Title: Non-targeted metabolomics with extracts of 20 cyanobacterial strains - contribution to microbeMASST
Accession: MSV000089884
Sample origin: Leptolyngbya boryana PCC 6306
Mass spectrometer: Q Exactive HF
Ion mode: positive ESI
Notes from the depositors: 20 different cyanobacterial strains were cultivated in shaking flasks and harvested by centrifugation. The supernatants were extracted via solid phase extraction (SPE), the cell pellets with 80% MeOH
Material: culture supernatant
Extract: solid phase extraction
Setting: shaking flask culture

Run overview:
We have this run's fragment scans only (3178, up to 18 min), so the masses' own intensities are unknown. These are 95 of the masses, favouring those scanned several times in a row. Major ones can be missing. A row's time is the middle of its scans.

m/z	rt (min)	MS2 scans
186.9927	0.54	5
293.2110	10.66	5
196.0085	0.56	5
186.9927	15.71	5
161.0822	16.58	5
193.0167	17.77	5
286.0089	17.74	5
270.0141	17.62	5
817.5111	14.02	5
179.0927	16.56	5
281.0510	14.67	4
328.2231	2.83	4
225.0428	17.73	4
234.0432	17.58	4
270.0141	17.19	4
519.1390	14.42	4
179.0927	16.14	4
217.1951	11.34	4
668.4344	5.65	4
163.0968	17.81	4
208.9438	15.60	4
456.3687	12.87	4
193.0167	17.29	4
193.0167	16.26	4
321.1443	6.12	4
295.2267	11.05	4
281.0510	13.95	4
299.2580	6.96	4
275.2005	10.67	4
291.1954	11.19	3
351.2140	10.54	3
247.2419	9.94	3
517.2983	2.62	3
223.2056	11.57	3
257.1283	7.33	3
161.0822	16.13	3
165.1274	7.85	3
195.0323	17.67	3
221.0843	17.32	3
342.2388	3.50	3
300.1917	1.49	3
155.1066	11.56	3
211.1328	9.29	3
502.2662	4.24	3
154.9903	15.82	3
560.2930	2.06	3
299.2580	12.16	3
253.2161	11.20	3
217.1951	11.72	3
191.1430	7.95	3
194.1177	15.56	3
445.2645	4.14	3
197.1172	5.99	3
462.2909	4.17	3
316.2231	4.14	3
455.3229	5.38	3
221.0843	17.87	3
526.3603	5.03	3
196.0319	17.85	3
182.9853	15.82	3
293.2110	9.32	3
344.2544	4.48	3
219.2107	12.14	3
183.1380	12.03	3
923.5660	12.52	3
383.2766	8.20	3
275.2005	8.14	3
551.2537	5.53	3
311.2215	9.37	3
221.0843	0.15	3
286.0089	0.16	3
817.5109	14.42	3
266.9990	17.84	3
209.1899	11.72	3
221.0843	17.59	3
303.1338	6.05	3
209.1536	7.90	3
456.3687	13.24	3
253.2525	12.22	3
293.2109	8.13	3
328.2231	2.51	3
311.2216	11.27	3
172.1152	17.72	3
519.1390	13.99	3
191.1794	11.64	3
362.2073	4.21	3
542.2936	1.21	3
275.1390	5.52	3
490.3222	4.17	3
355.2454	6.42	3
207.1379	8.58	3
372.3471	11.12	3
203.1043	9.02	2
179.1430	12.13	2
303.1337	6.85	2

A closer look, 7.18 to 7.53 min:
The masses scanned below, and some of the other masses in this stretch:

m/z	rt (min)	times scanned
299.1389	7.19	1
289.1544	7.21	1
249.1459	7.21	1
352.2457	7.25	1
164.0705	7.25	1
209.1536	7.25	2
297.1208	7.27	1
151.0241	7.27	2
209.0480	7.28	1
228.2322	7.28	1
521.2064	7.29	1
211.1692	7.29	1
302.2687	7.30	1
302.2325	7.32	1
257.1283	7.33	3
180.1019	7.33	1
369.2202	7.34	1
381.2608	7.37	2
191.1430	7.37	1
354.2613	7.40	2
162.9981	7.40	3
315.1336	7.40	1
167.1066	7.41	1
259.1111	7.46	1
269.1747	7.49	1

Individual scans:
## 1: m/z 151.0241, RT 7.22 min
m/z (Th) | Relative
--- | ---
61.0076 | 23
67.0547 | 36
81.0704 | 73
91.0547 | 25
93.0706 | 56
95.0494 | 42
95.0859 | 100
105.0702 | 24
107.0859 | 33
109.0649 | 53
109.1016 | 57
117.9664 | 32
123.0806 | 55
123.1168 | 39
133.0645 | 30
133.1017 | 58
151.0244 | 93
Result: Unknown.

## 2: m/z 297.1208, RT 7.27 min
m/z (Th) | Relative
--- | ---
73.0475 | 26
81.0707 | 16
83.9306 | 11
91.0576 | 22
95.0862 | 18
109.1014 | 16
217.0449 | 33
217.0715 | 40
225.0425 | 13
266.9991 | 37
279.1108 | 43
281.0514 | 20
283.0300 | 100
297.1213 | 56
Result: Losses from the precursor: H2O to 279.1108. Low-mass fragments fit 109.1014 C8H13+, 95.0862 C7H11+.

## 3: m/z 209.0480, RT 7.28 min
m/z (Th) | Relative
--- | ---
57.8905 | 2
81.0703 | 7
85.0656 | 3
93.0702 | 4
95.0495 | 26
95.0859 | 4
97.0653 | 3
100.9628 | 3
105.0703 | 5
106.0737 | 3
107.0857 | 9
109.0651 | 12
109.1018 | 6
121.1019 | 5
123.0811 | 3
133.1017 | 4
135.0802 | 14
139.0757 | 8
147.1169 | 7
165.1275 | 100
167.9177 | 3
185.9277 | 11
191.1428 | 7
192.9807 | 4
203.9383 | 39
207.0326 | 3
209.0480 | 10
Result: Likely inorganic or metal-containing ion. A better scan would help confirm this.

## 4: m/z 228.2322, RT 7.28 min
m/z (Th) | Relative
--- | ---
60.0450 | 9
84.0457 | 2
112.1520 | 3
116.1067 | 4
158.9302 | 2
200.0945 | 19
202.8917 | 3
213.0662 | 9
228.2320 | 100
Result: Best ion formula, uncertain: C14H30NO+.

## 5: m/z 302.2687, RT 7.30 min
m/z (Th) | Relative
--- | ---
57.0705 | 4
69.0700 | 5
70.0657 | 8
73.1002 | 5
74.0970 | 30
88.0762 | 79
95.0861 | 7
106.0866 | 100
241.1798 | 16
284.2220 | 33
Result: The ion is C17H36NO3+.
Annotated peaks: 95.0861: C7H11+; 69.0700: C5H9+; 57.0705: C4H9+

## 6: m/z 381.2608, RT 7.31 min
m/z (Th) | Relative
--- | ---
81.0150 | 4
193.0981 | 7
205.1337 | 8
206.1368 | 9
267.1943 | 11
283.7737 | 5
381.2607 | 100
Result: Best ion formula, uncertain: C20H38NaO5+. Another ion of the same compound would help confirm this.

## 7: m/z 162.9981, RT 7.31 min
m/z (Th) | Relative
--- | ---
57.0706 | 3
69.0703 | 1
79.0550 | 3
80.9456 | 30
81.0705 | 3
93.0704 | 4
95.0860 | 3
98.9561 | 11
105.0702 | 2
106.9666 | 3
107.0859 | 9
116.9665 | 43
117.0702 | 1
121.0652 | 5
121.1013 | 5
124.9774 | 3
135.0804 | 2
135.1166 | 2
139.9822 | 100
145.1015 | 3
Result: Likely inorganic or metal-containing ion.

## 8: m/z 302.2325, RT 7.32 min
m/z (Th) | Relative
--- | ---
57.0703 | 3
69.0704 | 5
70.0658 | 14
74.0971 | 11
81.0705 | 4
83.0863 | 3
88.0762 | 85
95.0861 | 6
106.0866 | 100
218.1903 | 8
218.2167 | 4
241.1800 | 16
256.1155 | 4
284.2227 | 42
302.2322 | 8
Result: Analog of Lauryl diethanolamide (CCCCCCCCCCCC(=O)N(CCO)CCO); mass difference +13.9793, +O -H2. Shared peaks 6, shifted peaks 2. That gives C16H31NO4 ([M+H]+). Most simply CH2 oxidized to a carbonyl, position undetermined. The formula is firmer than the structure.
Annotated peaks: 302.2322: C16H32NO4+ precursor; 284.2227: C16H30NO3+; 241.1800: C14H25O3+; 106.0866: C4H12NO2+; 95.0861: C7H11+; 88.0762: C4H10NO+; 81.0705: C6H9+; 70.0658: C4H8N+; 57.0703: C4H9+

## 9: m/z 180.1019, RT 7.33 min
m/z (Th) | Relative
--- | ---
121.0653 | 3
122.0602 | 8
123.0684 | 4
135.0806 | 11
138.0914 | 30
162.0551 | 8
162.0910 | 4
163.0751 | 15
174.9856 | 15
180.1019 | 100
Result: Ion C10H14NO2+, likely [M+H]+ of C10H13NO2; structure open.
Annotated peaks: 180.1019: C10H14NO2+ precursor; 163.0751: C10H11O2+; 162.0910: C10H12NO+; 138.0914: C8H12NO+; 135.0806: C9H11O+; 123.0684: C7H9NO+•; 122.0602: C7H8NO+; 121.0653: C8H9O+

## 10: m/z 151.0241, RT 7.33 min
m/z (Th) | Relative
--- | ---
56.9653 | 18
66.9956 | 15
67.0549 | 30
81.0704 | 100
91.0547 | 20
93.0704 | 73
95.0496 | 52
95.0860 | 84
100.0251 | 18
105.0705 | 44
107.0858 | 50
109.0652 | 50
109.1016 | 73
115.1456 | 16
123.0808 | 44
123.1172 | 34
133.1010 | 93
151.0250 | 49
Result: No confident match or formula.

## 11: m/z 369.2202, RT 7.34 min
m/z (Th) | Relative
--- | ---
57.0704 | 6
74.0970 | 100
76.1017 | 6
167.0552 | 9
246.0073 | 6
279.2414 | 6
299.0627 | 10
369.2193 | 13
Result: Low-mass fragments fit 74.0970 C4H12N+, 57.0704 C4H9+.

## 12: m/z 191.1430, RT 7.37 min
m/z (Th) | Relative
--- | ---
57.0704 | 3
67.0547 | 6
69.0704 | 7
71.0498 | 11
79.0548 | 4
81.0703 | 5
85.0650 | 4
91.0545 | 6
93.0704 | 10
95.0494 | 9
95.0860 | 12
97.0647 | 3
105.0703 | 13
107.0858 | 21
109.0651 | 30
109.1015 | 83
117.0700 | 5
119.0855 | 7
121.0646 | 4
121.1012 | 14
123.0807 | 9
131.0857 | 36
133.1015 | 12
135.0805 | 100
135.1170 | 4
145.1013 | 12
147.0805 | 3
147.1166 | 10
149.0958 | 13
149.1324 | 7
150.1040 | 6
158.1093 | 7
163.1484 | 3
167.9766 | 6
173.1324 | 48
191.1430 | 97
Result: The ion is C13H19O+.
Annotated peaks: 191.1430: C13H19O+ precursor; 173.1324: C13H17+; 149.1324: C11H17+; 149.0958: C10H13O+; 147.1166: C11H15+; 145.1013: C11H13+; 135.1170: C10H15+; 135.0805: C9H11O+; 133.1015: C10H13+; 131.0857: C10H11+; 123.0807: C8H11O+; 121.1012: C9H13+; 119.0855: C9H11+; 117.0700: C9H9+; 109.1015: C8H13+; 109.0651: C7H9O+; 107.0858: C8H11+; 105.0703: C8H9+; 95.0860: C7H11+; 95.0494: C6H7O+; 93.0704: C7H9+; 91.0545: C7H7+; 81.0703: C6H9+; 79.0548: C6H7+; 71.0498: C4H7O+; 69.0704: C5H9+; 67.0547: C5H7+

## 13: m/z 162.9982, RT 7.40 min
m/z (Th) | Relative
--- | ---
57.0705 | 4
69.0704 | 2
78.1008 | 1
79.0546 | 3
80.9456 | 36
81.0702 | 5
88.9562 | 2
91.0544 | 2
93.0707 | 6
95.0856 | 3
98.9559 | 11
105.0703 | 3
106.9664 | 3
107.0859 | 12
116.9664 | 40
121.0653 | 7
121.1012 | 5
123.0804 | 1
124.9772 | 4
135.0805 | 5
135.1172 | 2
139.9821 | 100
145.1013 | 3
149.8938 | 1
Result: Likely inorganic or metal-containing ion.

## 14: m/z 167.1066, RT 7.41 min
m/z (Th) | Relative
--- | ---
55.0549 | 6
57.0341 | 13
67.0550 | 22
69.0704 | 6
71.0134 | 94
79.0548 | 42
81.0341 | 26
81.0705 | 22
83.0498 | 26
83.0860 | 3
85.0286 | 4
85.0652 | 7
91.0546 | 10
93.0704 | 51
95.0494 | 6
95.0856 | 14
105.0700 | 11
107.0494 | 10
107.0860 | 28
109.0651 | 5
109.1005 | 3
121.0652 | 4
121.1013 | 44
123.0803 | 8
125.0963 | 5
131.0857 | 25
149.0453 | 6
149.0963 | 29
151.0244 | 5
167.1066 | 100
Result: The ion is C10H15O2+.
Annotated peaks: 167.1066: C10H15O2+ precursor; 149.0963: C10H13O+; 131.0857: C10H11+; 125.0963: C8H13O+; 123.0803: C8H11O+; 121.1013: C9H13+; 121.0652: C8H9O+; 109.0651: C7H9O+; 107.0860: C8H11+; 107.0494: C7H7O+; 105.0700: C8H9+; 95.0856: C7H11+; 95.0494: C6H7O+; 93.0704: C7H9+; 91.0546: C7H7+; 85.0652: C5H9O+; 85.0286: C4H5O2+; 83.0498: C5H7O+; 81.0705: C6H9+; 81.0341: C5H5O+; 79.0548: C6H7+; 71.0134: C3H3O2+; 69.0704: C5H9+; 67.0550: C5H7+; 57.0341: C3H5O+; 55.0549: C4H7+

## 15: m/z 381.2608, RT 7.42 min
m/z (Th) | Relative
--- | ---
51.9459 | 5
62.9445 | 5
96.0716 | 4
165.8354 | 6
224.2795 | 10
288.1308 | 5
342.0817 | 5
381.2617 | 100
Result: Best ion formula, uncertain: C20H38NaO5+. Another ion of the same compound would help confirm this.

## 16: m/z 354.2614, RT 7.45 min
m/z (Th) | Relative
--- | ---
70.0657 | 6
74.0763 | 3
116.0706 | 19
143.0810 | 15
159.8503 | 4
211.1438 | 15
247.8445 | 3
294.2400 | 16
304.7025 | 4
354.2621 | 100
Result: Losses from the precursor: C2H4O2 to 294.2400. Low-mass fragments fit 116.0706 C5H10NO2+, 70.0657 C4H8N+. Often a marker: 70.0657 (proline immonium); isomers are possible.

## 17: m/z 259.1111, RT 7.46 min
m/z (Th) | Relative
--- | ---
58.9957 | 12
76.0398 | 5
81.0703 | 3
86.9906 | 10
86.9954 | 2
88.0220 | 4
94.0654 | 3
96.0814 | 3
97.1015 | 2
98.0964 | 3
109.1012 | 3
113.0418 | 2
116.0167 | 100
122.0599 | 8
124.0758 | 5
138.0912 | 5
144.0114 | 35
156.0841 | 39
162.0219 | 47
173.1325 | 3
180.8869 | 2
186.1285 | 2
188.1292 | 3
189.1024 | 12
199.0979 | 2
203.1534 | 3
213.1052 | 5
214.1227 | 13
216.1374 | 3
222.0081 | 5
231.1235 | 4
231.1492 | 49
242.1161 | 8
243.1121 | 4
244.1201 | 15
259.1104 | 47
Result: Ion C11H19N2O3S+, likely [M+H]+ of C11H18N2O3S; structure open.
Annotated peaks: 259.1104: C11H19N2O3S+ precursor; 189.1024: C11H13N2O+; 162.0219: C5H8NO3S+; 156.0841: C8H14NS+; 144.0114: C5H6NO2S+; 138.0912: C8H12NO+; 124.0758: C7H10NO+; 122.0599: C7H8NO+; 116.0167: C4H6NOS+; 88.0220: C3H6NS+; 86.9906: C3H3OS+; 76.0398: C2H6NO2+; 58.9957: C2H3S+

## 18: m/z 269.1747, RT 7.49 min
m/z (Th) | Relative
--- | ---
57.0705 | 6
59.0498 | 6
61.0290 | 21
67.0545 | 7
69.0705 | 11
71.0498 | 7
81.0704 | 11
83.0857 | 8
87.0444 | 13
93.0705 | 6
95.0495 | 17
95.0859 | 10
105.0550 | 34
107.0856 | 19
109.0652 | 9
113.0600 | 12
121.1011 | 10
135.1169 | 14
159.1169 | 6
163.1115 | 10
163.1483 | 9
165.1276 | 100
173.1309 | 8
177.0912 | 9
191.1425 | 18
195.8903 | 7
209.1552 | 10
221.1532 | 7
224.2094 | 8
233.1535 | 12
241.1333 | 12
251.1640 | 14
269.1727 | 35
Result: The ion is C15H25O4+.
Annotated peaks: 269.1727: C15H25O4+ precursor; 251.1640: C15H23O3+; 233.1535: C15H21O2+; 165.1276: C11H17O+; 163.1483: C12H19+; 163.1115: C11H15O+; 159.1169: C12H15+; 135.1169: C10H15+; 121.1011: C9H13+; 113.0600: C6H9O2+; 109.0652: C7H9O+; 107.0856: C8H11+; 105.0550: C4H9O3+; 95.0859: C7H11+; 95.0495: C6H7O+; 93.0705: C7H9+; 87.0444: C4H7O2+; 83.0857: C6H11+; 81.0704: C6H9+; 71.0498: C4H7O+; 69.0705: C5H9+; 67.0545: C5H7+; 61.0290: C2H5O2+; 59.0498: C3H7O+; 57.0705: C4H9+

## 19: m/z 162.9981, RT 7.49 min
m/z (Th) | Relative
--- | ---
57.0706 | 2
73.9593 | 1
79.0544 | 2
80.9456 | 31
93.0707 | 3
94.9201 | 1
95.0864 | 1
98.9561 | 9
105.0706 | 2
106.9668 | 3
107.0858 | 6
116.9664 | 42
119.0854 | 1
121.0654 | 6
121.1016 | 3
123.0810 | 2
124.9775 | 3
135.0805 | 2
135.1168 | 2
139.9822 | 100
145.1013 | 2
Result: Likely inorganic or metal-containing ion.

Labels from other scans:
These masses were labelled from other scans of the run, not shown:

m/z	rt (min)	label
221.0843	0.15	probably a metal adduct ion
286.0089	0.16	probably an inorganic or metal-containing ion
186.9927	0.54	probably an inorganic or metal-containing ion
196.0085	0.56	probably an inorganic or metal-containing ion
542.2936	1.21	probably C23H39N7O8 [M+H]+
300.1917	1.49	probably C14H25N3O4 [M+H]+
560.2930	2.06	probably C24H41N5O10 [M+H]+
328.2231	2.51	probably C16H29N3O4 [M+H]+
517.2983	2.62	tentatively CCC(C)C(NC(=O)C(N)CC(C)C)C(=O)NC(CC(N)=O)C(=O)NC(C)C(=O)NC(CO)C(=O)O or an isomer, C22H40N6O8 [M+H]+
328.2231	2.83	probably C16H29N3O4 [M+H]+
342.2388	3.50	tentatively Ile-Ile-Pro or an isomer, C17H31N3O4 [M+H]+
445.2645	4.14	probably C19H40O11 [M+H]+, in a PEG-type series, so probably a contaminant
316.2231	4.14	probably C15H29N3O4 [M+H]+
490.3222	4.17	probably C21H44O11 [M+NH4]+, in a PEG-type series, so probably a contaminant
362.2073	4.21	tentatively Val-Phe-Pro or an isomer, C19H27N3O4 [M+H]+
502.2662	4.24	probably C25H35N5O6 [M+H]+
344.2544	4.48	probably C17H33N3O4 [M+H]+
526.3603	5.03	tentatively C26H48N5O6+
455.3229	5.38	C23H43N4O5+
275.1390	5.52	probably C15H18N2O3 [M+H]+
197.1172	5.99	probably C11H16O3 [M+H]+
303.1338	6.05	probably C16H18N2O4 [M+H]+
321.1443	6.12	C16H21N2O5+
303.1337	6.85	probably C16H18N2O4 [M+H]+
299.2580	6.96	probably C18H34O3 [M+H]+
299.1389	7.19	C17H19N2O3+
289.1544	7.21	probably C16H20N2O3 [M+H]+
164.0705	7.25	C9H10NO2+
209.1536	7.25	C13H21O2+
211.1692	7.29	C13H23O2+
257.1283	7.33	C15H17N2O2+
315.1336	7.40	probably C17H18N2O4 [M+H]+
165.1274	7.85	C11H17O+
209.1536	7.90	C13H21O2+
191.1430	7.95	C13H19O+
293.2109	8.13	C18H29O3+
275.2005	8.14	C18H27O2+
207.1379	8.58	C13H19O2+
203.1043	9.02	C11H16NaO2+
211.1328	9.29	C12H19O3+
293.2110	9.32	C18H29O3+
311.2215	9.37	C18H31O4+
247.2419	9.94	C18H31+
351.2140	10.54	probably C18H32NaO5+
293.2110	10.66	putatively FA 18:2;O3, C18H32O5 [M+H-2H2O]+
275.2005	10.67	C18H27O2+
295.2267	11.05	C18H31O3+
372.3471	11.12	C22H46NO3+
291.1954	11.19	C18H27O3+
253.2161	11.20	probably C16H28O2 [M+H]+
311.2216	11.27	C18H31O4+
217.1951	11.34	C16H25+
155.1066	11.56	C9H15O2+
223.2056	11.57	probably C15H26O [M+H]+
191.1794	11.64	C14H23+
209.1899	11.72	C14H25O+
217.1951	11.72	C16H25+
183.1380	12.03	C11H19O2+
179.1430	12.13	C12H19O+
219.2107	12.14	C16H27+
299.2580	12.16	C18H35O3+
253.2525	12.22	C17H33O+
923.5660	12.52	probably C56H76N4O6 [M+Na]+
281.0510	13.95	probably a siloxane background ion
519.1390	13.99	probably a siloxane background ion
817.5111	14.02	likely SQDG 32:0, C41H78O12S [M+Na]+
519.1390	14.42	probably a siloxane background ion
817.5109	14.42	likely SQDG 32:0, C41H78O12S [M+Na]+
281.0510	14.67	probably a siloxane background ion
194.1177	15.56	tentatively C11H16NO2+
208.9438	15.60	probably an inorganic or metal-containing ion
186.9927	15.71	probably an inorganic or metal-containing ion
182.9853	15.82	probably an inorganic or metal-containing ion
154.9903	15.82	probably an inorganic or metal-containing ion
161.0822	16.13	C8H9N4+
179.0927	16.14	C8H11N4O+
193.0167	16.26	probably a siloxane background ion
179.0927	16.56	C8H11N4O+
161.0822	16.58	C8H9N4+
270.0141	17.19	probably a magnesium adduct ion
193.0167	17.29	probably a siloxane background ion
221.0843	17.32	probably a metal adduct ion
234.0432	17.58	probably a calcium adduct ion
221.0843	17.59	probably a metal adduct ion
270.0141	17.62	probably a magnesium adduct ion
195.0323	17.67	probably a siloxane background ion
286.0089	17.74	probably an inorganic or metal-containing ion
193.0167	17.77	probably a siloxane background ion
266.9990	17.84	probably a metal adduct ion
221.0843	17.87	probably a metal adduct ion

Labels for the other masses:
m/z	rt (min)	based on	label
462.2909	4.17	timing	probably [M+NH4]+ of the molecule that gives 445.2645 (C19H40O11), in a PEG-type series, so probably a contaminant
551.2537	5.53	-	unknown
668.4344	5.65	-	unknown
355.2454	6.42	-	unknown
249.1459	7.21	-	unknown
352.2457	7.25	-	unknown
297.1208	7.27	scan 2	unknown
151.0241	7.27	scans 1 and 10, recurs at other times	unknown (perhaps background, or a peak's tail)
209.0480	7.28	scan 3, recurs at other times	probably an inorganic or metal-containing ion (perhaps background, or a peak's tail)
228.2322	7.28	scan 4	tentatively C14H30NO+
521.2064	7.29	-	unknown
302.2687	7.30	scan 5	C17H36NO3+
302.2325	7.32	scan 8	probably C16H31NO4 [M+H]+
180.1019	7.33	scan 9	probably C10H13NO2 [M+H]+
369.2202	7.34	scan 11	unknown
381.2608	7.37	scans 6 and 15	tentatively C20H38NaO5+
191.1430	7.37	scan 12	C13H19O+
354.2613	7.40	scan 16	unknown
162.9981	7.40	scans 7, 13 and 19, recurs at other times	probably an inorganic or metal-containing ion (perhaps background, or a peak's tail)
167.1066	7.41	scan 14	C10H15O2+
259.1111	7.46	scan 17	probably C11H18N2O3S [M+H]+
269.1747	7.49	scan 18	C15H25O4+
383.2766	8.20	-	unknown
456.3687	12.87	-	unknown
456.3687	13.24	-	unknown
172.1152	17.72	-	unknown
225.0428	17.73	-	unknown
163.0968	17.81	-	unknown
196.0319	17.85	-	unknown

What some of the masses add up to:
- At 4.14 min, 2 masses probably come from one molecule, C19H40O11, in a PEG-type series, so probably a contaminant: 445.2645 [M+H]+ and 462.2909 [M+NH4]+.